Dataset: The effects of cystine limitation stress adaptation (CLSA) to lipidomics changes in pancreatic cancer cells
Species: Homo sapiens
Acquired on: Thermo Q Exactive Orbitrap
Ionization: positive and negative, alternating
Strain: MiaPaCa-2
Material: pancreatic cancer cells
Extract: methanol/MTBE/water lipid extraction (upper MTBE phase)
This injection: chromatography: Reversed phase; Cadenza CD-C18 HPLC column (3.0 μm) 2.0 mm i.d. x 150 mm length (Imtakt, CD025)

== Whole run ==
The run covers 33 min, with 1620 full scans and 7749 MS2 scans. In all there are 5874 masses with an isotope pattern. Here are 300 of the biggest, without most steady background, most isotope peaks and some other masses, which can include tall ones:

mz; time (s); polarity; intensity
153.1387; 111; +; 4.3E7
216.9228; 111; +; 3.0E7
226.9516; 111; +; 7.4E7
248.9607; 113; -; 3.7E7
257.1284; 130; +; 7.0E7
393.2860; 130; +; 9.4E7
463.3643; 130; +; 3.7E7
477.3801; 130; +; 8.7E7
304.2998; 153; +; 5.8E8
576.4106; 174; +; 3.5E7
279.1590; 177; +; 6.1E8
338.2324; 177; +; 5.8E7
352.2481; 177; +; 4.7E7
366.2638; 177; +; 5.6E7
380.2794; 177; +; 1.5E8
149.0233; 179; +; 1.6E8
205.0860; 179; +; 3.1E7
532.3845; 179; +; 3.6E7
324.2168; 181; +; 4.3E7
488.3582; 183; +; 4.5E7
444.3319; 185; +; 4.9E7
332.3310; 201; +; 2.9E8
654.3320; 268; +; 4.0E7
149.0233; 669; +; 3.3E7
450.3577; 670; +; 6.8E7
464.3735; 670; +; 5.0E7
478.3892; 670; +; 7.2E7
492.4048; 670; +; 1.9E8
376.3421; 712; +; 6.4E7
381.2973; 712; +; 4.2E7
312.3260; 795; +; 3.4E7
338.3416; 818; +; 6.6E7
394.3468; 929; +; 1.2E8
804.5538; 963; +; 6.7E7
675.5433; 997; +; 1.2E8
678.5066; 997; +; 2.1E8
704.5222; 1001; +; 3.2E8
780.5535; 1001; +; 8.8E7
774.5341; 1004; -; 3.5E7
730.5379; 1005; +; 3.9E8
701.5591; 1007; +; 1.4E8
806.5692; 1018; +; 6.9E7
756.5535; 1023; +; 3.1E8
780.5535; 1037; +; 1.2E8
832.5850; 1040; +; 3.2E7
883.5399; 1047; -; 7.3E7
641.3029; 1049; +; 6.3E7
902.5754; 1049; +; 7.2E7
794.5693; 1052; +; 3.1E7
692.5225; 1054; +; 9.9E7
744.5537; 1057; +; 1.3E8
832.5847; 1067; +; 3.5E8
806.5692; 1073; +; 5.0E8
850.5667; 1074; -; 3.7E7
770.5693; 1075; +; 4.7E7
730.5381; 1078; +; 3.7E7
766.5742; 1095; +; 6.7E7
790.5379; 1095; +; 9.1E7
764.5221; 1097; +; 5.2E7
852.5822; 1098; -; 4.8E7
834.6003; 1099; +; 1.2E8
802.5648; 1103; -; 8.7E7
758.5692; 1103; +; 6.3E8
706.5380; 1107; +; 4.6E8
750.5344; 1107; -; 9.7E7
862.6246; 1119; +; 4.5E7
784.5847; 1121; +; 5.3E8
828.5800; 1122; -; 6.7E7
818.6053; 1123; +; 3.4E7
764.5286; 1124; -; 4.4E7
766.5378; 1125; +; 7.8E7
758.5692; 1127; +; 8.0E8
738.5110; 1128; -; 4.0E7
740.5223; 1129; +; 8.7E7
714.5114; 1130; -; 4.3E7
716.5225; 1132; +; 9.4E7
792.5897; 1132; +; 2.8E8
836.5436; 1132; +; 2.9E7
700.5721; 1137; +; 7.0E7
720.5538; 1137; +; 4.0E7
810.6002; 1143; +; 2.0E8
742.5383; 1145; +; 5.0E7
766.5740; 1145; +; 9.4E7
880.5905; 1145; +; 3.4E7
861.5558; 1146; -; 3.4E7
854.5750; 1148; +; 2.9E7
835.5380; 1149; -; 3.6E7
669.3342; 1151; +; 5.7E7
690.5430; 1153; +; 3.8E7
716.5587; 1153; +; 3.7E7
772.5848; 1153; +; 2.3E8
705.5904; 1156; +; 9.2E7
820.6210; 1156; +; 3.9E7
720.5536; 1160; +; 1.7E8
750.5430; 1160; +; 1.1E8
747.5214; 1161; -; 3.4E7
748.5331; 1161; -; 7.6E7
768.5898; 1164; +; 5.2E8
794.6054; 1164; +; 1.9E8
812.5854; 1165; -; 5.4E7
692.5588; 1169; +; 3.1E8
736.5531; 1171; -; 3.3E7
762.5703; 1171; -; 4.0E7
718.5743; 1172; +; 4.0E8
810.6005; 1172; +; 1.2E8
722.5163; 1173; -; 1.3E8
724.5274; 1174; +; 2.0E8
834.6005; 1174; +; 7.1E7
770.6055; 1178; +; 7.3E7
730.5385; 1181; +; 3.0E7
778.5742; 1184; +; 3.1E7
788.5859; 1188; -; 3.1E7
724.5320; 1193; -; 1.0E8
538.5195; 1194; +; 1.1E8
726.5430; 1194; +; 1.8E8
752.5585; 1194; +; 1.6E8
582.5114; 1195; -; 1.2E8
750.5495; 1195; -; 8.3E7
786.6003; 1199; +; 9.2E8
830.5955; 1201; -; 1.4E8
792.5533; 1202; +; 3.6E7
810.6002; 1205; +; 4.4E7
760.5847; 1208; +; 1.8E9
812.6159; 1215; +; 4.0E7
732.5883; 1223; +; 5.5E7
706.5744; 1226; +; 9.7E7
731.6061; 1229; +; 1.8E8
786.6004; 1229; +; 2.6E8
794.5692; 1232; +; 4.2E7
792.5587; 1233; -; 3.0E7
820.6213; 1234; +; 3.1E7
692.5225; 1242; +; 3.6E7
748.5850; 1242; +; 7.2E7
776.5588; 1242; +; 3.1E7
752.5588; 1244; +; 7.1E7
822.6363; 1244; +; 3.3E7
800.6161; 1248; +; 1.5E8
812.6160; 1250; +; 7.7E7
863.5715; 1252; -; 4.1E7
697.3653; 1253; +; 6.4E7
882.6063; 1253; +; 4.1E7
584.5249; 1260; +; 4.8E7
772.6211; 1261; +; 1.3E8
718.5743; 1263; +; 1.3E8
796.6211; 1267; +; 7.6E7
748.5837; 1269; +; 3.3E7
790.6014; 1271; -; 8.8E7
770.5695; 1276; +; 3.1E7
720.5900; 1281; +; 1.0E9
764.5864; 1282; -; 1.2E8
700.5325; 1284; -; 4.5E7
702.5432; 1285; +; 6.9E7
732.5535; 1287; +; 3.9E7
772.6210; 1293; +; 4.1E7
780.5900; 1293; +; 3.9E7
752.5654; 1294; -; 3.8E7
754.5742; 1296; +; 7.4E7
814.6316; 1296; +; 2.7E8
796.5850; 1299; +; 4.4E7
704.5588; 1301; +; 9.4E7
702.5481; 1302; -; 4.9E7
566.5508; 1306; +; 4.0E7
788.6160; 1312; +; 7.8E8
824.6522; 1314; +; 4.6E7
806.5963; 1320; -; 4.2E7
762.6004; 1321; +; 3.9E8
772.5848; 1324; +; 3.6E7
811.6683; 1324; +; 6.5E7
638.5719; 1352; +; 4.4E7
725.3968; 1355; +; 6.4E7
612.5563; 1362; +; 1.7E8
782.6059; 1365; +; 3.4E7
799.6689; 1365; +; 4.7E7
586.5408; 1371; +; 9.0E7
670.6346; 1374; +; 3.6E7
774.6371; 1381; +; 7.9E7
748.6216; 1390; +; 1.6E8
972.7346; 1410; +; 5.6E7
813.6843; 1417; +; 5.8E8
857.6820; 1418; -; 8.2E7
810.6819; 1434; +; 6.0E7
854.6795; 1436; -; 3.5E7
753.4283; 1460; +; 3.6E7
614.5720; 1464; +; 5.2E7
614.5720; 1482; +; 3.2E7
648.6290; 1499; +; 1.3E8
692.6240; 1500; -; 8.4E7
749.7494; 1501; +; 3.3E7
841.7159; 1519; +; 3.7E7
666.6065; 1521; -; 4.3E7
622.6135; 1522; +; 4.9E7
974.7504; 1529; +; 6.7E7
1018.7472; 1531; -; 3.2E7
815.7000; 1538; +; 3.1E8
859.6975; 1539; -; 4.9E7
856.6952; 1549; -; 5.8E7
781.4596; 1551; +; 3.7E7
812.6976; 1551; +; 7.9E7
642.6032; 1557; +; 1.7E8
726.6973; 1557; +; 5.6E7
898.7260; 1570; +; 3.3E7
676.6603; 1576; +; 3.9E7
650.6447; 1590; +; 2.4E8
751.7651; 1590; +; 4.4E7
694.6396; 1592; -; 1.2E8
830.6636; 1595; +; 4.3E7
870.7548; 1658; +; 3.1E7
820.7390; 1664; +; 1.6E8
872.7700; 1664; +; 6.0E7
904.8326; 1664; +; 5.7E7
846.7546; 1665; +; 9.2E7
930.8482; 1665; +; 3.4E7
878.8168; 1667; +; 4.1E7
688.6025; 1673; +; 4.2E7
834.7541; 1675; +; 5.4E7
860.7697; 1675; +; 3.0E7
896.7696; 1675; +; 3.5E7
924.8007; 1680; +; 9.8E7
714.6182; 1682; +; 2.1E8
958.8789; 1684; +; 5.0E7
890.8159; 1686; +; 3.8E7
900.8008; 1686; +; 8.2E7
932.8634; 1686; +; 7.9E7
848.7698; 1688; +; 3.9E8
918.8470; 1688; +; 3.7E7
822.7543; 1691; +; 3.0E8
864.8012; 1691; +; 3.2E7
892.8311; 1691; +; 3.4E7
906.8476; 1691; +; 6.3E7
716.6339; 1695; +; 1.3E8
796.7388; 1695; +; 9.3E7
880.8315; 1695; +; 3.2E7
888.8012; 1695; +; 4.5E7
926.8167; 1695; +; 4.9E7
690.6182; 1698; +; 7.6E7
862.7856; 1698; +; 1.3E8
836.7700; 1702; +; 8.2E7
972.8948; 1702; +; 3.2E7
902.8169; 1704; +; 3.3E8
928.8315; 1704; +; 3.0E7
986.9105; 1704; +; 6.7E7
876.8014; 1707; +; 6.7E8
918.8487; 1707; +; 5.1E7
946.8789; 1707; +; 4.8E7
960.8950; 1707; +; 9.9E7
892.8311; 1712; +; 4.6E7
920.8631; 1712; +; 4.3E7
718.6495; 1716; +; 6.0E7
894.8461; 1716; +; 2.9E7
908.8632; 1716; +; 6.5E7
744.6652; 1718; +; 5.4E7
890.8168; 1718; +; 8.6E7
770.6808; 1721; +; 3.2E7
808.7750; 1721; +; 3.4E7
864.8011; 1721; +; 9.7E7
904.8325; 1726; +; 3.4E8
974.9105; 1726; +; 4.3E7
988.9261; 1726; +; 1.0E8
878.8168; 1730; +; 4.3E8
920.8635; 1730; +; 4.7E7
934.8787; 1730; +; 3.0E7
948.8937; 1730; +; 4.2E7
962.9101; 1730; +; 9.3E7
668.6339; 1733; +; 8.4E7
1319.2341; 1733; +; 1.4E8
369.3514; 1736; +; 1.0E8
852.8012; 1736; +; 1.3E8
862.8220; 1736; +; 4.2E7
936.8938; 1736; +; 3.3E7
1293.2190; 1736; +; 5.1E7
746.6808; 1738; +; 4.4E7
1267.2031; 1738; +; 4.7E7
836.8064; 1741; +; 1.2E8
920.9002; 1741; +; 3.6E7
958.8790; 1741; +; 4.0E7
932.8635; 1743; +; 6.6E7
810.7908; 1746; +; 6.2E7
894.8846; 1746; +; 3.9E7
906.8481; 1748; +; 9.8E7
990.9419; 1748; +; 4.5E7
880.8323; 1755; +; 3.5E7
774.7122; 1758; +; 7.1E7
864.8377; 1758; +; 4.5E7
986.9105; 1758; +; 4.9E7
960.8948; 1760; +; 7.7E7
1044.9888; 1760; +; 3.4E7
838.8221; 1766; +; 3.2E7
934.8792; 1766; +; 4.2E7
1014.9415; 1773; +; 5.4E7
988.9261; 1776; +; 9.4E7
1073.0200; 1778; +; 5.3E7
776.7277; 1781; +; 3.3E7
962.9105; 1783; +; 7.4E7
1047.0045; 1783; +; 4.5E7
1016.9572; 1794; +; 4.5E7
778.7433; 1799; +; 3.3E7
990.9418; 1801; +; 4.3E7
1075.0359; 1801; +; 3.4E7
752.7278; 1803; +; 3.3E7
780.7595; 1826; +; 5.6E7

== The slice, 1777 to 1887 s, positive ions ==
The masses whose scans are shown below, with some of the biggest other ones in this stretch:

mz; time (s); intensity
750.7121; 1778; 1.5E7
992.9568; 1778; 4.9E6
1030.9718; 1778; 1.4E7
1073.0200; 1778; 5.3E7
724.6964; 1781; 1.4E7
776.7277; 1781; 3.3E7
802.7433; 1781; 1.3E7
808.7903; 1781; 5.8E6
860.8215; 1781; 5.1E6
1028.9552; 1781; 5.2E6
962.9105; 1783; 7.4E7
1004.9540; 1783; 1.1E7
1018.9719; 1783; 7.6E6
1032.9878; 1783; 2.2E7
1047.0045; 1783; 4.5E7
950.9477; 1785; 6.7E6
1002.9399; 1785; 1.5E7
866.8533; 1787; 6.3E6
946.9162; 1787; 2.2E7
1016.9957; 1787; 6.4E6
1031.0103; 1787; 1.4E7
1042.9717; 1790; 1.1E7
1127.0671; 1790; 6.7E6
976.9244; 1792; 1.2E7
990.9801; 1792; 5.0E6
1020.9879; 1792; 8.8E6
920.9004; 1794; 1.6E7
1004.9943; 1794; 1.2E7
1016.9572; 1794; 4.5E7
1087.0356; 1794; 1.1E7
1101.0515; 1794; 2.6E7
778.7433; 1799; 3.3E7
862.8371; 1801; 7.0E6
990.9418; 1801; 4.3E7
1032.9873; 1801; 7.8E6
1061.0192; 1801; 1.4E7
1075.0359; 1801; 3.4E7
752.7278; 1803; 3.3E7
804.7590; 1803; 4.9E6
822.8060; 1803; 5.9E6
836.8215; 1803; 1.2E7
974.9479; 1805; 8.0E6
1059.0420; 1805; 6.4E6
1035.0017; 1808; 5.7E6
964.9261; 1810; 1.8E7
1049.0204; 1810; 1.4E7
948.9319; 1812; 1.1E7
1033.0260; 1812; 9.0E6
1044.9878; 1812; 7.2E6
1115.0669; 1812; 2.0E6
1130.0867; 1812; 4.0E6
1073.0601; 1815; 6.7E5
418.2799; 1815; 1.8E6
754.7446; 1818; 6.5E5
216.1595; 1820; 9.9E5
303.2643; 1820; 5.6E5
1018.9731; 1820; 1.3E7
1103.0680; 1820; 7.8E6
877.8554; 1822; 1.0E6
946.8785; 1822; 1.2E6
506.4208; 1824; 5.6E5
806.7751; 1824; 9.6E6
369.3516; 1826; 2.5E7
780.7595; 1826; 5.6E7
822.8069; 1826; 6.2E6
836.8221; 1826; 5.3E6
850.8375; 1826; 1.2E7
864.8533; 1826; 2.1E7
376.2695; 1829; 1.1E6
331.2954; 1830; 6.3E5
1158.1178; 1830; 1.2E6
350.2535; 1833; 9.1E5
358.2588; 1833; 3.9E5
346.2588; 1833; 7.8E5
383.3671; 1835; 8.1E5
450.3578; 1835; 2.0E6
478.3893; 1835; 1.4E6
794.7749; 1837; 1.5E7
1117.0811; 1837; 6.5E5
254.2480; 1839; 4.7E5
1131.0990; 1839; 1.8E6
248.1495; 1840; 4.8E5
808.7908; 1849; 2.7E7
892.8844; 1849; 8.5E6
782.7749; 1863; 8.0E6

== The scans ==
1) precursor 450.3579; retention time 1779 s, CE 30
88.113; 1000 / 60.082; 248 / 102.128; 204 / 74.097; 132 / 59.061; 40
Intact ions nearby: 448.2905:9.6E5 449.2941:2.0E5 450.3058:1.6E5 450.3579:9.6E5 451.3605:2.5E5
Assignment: Formula candidates: C27H48NO4+, score 0.87. If C27H48NO4+: assigned ions: 102.128 C6H16N+, 88.113 C5H14N+, 74.097 C4H12N+, 60.082 C3H10N+.

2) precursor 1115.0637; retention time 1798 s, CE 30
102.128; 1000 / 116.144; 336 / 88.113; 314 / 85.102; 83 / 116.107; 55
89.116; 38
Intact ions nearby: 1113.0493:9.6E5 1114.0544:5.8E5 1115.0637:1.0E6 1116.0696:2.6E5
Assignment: Low-mass fragments fit 116.144 C7H18N+, 116.107 C6H14NO+, 102.128 C6H16N+, 88.113 C5H14N+, 85.102 C6H13+.

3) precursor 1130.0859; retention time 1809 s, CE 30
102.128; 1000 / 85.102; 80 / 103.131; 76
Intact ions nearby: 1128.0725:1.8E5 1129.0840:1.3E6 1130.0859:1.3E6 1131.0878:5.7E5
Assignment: Best ion formula, uncertain: C73H142NO6+. What was isolated is the M+1 isotope of that ion.

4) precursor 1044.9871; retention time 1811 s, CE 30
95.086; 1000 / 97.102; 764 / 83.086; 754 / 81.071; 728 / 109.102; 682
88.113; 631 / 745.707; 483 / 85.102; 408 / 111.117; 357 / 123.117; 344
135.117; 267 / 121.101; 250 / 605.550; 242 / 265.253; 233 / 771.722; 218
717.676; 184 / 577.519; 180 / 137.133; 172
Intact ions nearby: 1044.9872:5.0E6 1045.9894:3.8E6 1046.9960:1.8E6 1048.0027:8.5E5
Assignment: Composition C67H130NO6+; not identified further. A better scan would help confirm this.
Peak assignments:
  771.722 C51H95O4+
  745.707 C49H93O4+
  717.676 C47H89O4+
  605.550 C39H73O4+
  577.519 C37H69O4+
  265.253 C18H33O+
  137.133 C10H17+
  135.117 C10H15+
  123.117 C9H15+
  121.101 C9H13+
  111.117 C8H15+
  109.102 C8H13+
  97.102 C7H13+
  95.086 C7H11+
  85.102 C6H13+
  83.086 C6H11+
  81.071 C6H9+

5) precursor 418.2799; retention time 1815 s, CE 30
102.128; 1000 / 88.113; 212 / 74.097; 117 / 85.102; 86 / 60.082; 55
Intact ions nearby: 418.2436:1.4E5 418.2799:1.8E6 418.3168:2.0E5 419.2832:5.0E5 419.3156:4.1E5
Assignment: Formula candidates: C21H40NO7+, score 0.83. If C21H40NO7+: assigned ions: 102.128 C6H16N+, 88.113 C5H14N+, 85.102 C6H13+, 74.097 C4H12N+, 60.082 C3H10N+.

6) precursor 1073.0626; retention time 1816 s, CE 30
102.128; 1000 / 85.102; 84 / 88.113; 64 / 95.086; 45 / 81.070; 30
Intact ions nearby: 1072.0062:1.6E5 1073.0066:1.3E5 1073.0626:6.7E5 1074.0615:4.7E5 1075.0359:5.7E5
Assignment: Low-mass fragments fit 102.128 C6H16N+, 88.113 C5H14N+, 85.102 C6H13+.

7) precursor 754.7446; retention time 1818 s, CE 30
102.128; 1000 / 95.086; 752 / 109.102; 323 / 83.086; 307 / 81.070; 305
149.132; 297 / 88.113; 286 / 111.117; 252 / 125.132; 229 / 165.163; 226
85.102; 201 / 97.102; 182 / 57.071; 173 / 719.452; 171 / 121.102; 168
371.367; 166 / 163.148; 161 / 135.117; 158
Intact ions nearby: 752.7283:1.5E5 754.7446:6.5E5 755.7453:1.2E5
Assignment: Best ion formula, uncertain: C51H96NO2+.
Peak assignments:
  371.367 C27H47+
  165.163 C12H21+
  163.148 C12H19+
  149.132 C11H17+
  135.117 C10H15+
  125.132 C9H17+
  121.102 C9H13+
  111.117 C8H15+
  109.102 C8H13+
  97.102 C7H13+
  95.086 C7H11+
  85.102 C6H13+
  83.086 C6H11+
  81.070 C6H9+
  57.071 C4H9+

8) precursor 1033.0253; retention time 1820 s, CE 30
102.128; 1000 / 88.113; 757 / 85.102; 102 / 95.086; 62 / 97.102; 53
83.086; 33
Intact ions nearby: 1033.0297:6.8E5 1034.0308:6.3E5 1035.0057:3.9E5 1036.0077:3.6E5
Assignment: Low-mass fragments fit 102.128 C6H16N+, 97.102 C7H13+, 95.086 C7H11+, 88.113 C5H14N+, 85.102 C6H13+.

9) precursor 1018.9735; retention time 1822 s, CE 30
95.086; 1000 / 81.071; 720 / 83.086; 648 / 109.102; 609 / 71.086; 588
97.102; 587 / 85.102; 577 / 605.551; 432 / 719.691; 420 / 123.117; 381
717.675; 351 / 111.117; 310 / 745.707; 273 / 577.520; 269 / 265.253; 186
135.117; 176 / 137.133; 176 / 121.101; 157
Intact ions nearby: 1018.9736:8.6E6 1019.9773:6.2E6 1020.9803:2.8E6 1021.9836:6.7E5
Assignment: [M+NH4]+ of TG 62:1, C65H124O6 (rule-based lipid annotation).
Peak assignments:
  745.707 C49H93O4+
  719.691 C47H91O4+
  717.675 C47H89O4+
  605.551 C39H73O4+
  577.520 C37H69O4+
  265.253 C18H33O+
  137.133 C10H17+
  135.117 C10H15+
  123.117 C9H15+
  121.101 C9H13+
  111.117 C8H15+
  109.102 C8H13+
  97.102 C7H13+
  95.086 C7H11+
  85.102 C6H13+
  83.086 C6H11+
  81.071 C6H9+
  71.086 C5H11+

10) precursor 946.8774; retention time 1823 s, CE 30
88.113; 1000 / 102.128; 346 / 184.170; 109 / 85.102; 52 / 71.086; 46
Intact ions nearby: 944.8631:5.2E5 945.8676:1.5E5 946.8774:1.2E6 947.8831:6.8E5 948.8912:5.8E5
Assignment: Best ion formula, uncertain: C60H116NO6+.
Peak assignments:
  184.170 C11H22NO+
  85.102 C6H13+
  71.086 C5H11+

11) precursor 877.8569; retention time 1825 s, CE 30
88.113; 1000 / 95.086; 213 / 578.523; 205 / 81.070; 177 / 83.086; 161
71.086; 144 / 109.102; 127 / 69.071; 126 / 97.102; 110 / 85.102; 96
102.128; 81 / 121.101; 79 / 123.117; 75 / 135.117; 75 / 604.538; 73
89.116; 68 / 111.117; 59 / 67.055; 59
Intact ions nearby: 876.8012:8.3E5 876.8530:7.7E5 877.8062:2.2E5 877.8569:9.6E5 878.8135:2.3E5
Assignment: Low-mass fragments fit 135.117 C10H15+, 123.117 C9H15+, 121.101 C9H13+, 111.117 C8H15+, 109.102 C8H13+, 102.128 C6H16N+, 97.102 C7H13+, 95.086 C7H11+, 88.113 C5H14N+, 85.102 C6H13+, 83.086 C6H11+, 81.070 C6H9+, 69.071 C5H9+, 67.055 C5H7+.

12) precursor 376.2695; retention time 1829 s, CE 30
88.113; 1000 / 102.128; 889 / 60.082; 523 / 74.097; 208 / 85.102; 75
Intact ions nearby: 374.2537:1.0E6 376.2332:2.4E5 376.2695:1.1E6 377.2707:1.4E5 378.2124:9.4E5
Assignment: Best ion formula, uncertain: C19H38NO6+.
Peak assignments:
  85.102 C6H13+

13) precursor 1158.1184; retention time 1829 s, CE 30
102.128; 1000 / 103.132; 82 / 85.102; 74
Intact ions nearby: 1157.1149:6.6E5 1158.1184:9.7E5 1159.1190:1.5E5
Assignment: Best ion formula, uncertain: C75H146NO6+. What was isolated is the M+1 isotope of that ion.

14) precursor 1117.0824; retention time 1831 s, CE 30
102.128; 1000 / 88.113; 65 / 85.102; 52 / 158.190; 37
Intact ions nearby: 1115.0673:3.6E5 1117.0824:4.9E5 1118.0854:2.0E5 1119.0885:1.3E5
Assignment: Low-mass fragments fit 102.128 C6H16N+, 88.113 C5H14N+, 85.102 C6H13+.

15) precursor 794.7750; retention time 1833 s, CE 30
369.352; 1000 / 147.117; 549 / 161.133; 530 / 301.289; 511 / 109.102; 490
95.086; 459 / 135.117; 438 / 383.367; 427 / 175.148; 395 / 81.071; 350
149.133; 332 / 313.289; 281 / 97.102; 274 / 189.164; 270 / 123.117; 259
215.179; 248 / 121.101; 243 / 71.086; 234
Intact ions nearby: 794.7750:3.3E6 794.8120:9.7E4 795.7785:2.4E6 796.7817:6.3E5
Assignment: Best ion formula, uncertain: C54H100NO2+.
Peak assignments:
  383.367 C28H47+
  369.352 C27H45+
  313.289 C23H37+
  301.289 C22H37+
  215.179 C16H23+
  189.164 C14H21+
  175.148 C13H19+
  161.133 C12H17+
  149.133 C11H17+
  147.117 C11H15+
  135.117 C10H15+
  123.117 C9H15+
  121.101 C9H13+
  109.102 C8H13+
  97.102 C7H13+
  95.086 C7H11+
  81.071 C6H9+
  71.086 C5H11+

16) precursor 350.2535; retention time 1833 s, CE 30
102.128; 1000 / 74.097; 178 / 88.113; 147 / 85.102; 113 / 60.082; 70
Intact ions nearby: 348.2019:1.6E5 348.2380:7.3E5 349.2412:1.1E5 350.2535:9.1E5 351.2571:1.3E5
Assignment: Best ion formula, uncertain: C17H36NO6+.
Peak assignments:
  85.102 C6H13+

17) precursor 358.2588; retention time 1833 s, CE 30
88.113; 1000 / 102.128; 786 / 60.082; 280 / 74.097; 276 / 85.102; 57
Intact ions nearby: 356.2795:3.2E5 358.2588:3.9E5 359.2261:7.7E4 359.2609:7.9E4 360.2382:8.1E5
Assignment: Best ion formula, uncertain: C19H36NO5+.
Peak assignments:
  102.128 C6H16N+
  88.113 C5H14N+
  85.102 C6H13+
  74.097 C4H12N+
  60.082 C3H10N+

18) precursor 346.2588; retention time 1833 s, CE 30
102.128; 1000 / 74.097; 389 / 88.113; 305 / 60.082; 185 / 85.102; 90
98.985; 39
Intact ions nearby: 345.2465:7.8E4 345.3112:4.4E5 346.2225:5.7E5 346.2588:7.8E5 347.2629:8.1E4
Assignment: Best ion formula, uncertain: C18H36NO5+.
Peak assignments:
  102.128 C6H16N+
  88.113 C5H14N+
  85.102 C6H13+
  74.097 C4H12N+
  60.082 C3H10N+

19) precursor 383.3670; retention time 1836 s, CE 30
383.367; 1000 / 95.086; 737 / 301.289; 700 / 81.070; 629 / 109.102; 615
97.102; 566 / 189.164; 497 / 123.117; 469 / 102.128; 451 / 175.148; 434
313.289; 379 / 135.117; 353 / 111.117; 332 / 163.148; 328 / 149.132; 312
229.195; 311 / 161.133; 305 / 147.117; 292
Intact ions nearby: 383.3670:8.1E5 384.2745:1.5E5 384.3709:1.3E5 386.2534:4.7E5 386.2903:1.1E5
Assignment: Elutes with scan 15, whose fragments include this mass, so it may be a piece broken off in the ion source. Going by this scan only: Composition C28H47+; not identified further.
Peak assignments:
  383.367 C28H47+ (precursor)
  313.289 C23H37+ loss of C5H10
  301.289 C22H37+ loss of C6H10
  229.195 C17H25+ loss of C11H22
  189.164 C14H21+ loss of C14H26
  175.148 C13H19+
  163.148 C12H19+
  161.133 C12H17+
  149.132 C11H17+
  147.117 C11H15+
  135.117 C10H15+
  123.117 C9H15+
  111.117 C8H15+
  109.102 C8H13+
  97.102 C7H13+
  95.086 C7H11+
  81.070 C6H9+

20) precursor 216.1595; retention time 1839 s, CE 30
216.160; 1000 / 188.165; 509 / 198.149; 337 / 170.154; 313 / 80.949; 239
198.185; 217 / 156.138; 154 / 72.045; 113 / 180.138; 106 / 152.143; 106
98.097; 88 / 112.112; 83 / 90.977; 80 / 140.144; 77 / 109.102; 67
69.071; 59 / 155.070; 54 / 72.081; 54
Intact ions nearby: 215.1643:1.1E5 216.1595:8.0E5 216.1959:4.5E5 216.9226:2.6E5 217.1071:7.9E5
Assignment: Likely formula C11H21NO3 ([M+H]+, ion C11H22NO3+).
Peak assignments:
  216.160 C11H22NO3+ (precursor)
  198.149 C11H20NO2+ loss of H2O
  188.165 C10H22NO2+ loss of CO
  180.138 C11H18NO+ loss of 2 H2O
  170.154 C10H20NO+ loss of CH2O2
  156.138 C9H18NO+ loss of C2H4O2
  152.143 C10H18N+ loss of CH2O2 + H2O
  140.144 C9H18N+ loss of C2H4O3
  112.112 C7H14N+ loss of C4H8O3
  109.102 C8H13+ loss of C3H9NO3
  98.097 C6H12N+ loss of C5H10O3
  72.081 C4H10N+ loss of C7H12O3
  72.045 C3H6NO+ loss of C8H16O2
  69.071 C5H9+ loss of C6H13NO3

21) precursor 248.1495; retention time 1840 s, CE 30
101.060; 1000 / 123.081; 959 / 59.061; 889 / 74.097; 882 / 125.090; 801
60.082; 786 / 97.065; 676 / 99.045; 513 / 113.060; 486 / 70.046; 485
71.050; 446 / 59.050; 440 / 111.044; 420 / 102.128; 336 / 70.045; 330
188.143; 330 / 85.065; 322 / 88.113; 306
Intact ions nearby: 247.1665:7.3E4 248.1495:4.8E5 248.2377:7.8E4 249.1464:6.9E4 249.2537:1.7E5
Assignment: Best ion formula, uncertain: C11H22NO5+. This spectrum alone may not be enough to confirm it.
Peak assignments:
  123.081 C8H11O+
  113.060 C6H9O2+ loss of C5H13NO3
  111.044 C6H7O2+
  101.060 C5H9O2+ loss of C6H13NO3
  99.045 C5H7O2+ loss of C6H15NO3
  97.065 C6H9O+ loss of C5H13NO4
  85.065 C5H9O+ loss of C6H13NO4
  71.050 C4H7O+ loss of C7H15NO4
  59.050 C3H7O+ loss of C8H15NO4

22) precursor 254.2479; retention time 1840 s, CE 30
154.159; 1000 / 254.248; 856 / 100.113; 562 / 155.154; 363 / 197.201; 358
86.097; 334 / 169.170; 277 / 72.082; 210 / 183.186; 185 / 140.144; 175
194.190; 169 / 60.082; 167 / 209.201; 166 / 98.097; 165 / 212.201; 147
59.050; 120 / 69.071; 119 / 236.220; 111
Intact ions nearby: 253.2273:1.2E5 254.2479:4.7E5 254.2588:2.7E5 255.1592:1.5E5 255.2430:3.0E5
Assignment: Best ion formula, uncertain: C16H32NO+.
Peak assignments:
  254.248 C16H32NO+ (precursor)
  212.201 C13H26NO+ loss of C3H6
  194.190 C13H24N+ loss of C3H8O
  154.159 C10H20N+ loss of C6H12O
  140.144 C9H18N+ loss of C7H14O
  100.113 C6H14N+ loss of C10H18O
  98.097 C6H12N+ loss of C10H20O
  86.097 C5H12N+ loss of C11H20O
  72.082 C4H10N+ loss of C12H22O
  69.071 C5H9+ loss of C11H23NO
  60.082 C3H10N+ loss of C13H22O
  59.050 C3H7O+ loss of C13H25N

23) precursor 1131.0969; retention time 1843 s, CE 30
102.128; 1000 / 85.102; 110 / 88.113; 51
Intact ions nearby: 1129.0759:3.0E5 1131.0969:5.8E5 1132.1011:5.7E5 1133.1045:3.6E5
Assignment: Low-mass fragments fit 102.128 C6H16N+, 88.113 C5H14N+, 85.102 C6H13+.

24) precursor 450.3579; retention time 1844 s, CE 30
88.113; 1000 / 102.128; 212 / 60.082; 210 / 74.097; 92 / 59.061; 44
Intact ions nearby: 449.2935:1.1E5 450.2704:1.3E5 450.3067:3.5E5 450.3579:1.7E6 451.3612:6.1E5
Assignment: Formula candidates: C27H48NO4+, score 0.86. If C27H48NO4+: fragments: 102.128 C6H16N+, 88.113 C5H14N+, 74.097 C4H12N+, 60.082 C3H10N+.

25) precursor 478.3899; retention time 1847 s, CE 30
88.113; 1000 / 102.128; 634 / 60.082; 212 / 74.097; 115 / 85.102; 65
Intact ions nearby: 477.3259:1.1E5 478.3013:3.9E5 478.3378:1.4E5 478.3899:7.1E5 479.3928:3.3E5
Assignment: Best ion formula, uncertain: C29H52NO4+.
Peak assignments:
  85.102 C6H13+

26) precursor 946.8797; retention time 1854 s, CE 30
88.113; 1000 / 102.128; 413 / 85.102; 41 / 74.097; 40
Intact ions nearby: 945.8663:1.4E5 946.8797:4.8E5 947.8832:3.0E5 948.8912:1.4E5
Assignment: Best ion formula, uncertain: C60H116NO6+.
Peak assignments:
  85.102 C6H13+

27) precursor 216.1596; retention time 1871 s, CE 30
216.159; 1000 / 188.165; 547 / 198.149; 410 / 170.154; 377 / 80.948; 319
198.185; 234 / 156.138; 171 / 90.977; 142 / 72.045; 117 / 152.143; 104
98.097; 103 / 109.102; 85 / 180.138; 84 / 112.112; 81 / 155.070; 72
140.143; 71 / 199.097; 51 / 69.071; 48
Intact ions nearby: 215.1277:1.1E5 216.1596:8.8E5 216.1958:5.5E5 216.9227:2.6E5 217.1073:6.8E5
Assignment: Likely formula C11H21NO3 ([M+H]+, ion C11H22NO3+).
Peak assignments:
  216.159 C11H22NO3+ (precursor)
  198.149 C11H20NO2+ loss of H2O
  188.165 C10H22NO2+ loss of CO
  180.138 C11H18NO+ loss of 2 H2O
  170.154 C10H20NO+ loss of CH2O2
  156.138 C9H18NO+ loss of C2H4O2
  152.143 C10H18N+ loss of CH2O2 + H2O
  140.143 C9H18N+ loss of C2H4O3
  112.112 C7H14N+ loss of C4H8O3
  109.102 C8H13+ loss of C3H9NO3
  98.097 C6H12N+ loss of C5H10O3
  72.045 C3H6NO+ loss of C8H16O2
  69.071 C5H9+ loss of C6H13NO3

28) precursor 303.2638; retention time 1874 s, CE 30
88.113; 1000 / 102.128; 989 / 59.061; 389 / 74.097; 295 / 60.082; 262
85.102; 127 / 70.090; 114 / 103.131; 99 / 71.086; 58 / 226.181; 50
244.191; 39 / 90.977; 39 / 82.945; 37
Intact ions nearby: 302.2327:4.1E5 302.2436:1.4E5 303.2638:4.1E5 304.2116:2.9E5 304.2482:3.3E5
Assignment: Low-mass fragments fit 102.128 C6H16N+, 88.113 C5H14N+, 85.102 C6H13+, 74.097 C4H12N+, 71.086 C5H11+.

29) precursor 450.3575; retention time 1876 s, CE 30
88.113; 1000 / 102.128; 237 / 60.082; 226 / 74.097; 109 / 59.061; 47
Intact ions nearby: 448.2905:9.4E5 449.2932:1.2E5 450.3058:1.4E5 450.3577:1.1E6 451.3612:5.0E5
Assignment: Formula candidates: C27H48NO4+, score 0.83. If C27H48NO4+: assigned product ions: 102.128 C6H16N+, 88.113 C5H14N+, 74.097 C4H12N+, 60.082 C3H10N+.

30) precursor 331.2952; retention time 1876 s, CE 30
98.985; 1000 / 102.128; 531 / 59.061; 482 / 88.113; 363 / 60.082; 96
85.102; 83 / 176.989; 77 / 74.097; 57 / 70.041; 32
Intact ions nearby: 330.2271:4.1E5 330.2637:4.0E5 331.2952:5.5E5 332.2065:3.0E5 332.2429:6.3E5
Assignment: Low-mass fragments fit 102.128 C6H16N+, 88.113 C5H14N+, 85.102 C6H13+, 74.097 C4H12N+, 60.082 C3H10N+.

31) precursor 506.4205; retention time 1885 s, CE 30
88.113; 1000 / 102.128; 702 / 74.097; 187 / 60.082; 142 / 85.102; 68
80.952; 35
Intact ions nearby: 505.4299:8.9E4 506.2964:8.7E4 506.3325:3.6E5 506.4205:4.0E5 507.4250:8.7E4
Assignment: Best ion formula, uncertain: C31H56NO4+. This spectrum alone may not be enough to confirm it. The spectrum may be mixed.
Peak assignments:
  85.102 C6H13+

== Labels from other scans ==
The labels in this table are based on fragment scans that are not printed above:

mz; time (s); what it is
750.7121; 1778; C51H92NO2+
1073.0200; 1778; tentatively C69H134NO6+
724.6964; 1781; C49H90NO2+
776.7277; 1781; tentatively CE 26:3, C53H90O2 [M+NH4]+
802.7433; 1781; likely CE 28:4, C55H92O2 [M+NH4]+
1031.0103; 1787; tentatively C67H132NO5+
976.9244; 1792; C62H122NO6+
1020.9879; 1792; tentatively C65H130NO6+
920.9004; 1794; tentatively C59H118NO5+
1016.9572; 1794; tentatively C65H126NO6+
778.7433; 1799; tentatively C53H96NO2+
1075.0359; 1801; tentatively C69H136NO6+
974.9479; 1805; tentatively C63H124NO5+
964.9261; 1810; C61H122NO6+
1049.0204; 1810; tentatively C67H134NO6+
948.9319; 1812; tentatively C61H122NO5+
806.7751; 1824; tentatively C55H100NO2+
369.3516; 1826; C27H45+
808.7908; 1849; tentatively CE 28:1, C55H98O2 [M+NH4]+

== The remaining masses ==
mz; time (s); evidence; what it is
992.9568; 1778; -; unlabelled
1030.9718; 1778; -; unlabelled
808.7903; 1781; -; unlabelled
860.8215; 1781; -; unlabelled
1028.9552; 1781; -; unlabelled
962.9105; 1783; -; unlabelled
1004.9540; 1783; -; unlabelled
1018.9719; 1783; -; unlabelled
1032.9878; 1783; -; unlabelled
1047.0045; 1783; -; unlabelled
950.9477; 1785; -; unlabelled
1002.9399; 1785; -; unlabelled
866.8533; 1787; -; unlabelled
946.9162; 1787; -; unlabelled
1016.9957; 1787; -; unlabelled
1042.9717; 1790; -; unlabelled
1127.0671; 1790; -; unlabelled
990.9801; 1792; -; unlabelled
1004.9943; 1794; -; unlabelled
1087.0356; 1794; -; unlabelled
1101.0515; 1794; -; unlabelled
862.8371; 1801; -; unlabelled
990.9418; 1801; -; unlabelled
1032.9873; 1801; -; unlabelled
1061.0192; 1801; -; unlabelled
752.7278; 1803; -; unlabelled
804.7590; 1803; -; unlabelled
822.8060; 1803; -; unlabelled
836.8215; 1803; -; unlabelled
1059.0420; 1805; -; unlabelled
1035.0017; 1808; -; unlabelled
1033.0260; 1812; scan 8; unlabelled
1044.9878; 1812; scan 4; probably C67H130NO6+
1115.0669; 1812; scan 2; unlabelled
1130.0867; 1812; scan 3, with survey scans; probably an isotope peak of 1129.0831
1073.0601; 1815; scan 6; unlabelled
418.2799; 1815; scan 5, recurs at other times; unlabelled (perhaps background, or a peak's tail)
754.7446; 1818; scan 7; tentatively C51H96NO2+
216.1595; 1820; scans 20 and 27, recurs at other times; probably C11H21NO3 [M+H]+ (perhaps background, or a peak's tail)
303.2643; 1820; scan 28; unlabelled
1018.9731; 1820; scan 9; TG 62:1, C65H124O6 [M+NH4]+
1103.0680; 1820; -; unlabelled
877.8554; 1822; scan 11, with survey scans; probably an isotope peak of 876.8511
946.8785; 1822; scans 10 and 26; tentatively C60H116NO6+
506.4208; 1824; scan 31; tentatively C31H56NO4+ (the spectrum may be mixed)
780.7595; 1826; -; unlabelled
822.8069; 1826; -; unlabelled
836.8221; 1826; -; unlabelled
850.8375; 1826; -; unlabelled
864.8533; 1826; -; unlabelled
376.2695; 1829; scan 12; tentatively C19H38NO6+
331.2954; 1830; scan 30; unlabelled
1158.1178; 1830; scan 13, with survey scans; probably an isotope peak of 1157.1147
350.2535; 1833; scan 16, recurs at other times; tentatively C17H36NO6+ (perhaps background, or a peak's tail)
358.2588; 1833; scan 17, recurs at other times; tentatively C19H36NO5+ (perhaps background, or a peak's tail)
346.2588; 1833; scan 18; tentatively C18H36NO5+
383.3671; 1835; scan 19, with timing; C28H47+, probably an in-source fragment of the molecule that gives 794.7749 (tentatively C54H100NO2+)
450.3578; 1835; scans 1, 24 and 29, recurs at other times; unlabelled (perhaps background, or a peak's tail)
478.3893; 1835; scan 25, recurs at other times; tentatively C29H52NO4+ (perhaps background, or a peak's tail)
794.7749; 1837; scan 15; tentatively C54H100NO2+
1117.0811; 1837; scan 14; unlabelled
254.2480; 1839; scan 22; tentatively C16H32NO+
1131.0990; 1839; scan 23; unlabelled
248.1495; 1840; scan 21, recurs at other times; tentatively C11H22NO5+ (perhaps background, or a peak's tail)
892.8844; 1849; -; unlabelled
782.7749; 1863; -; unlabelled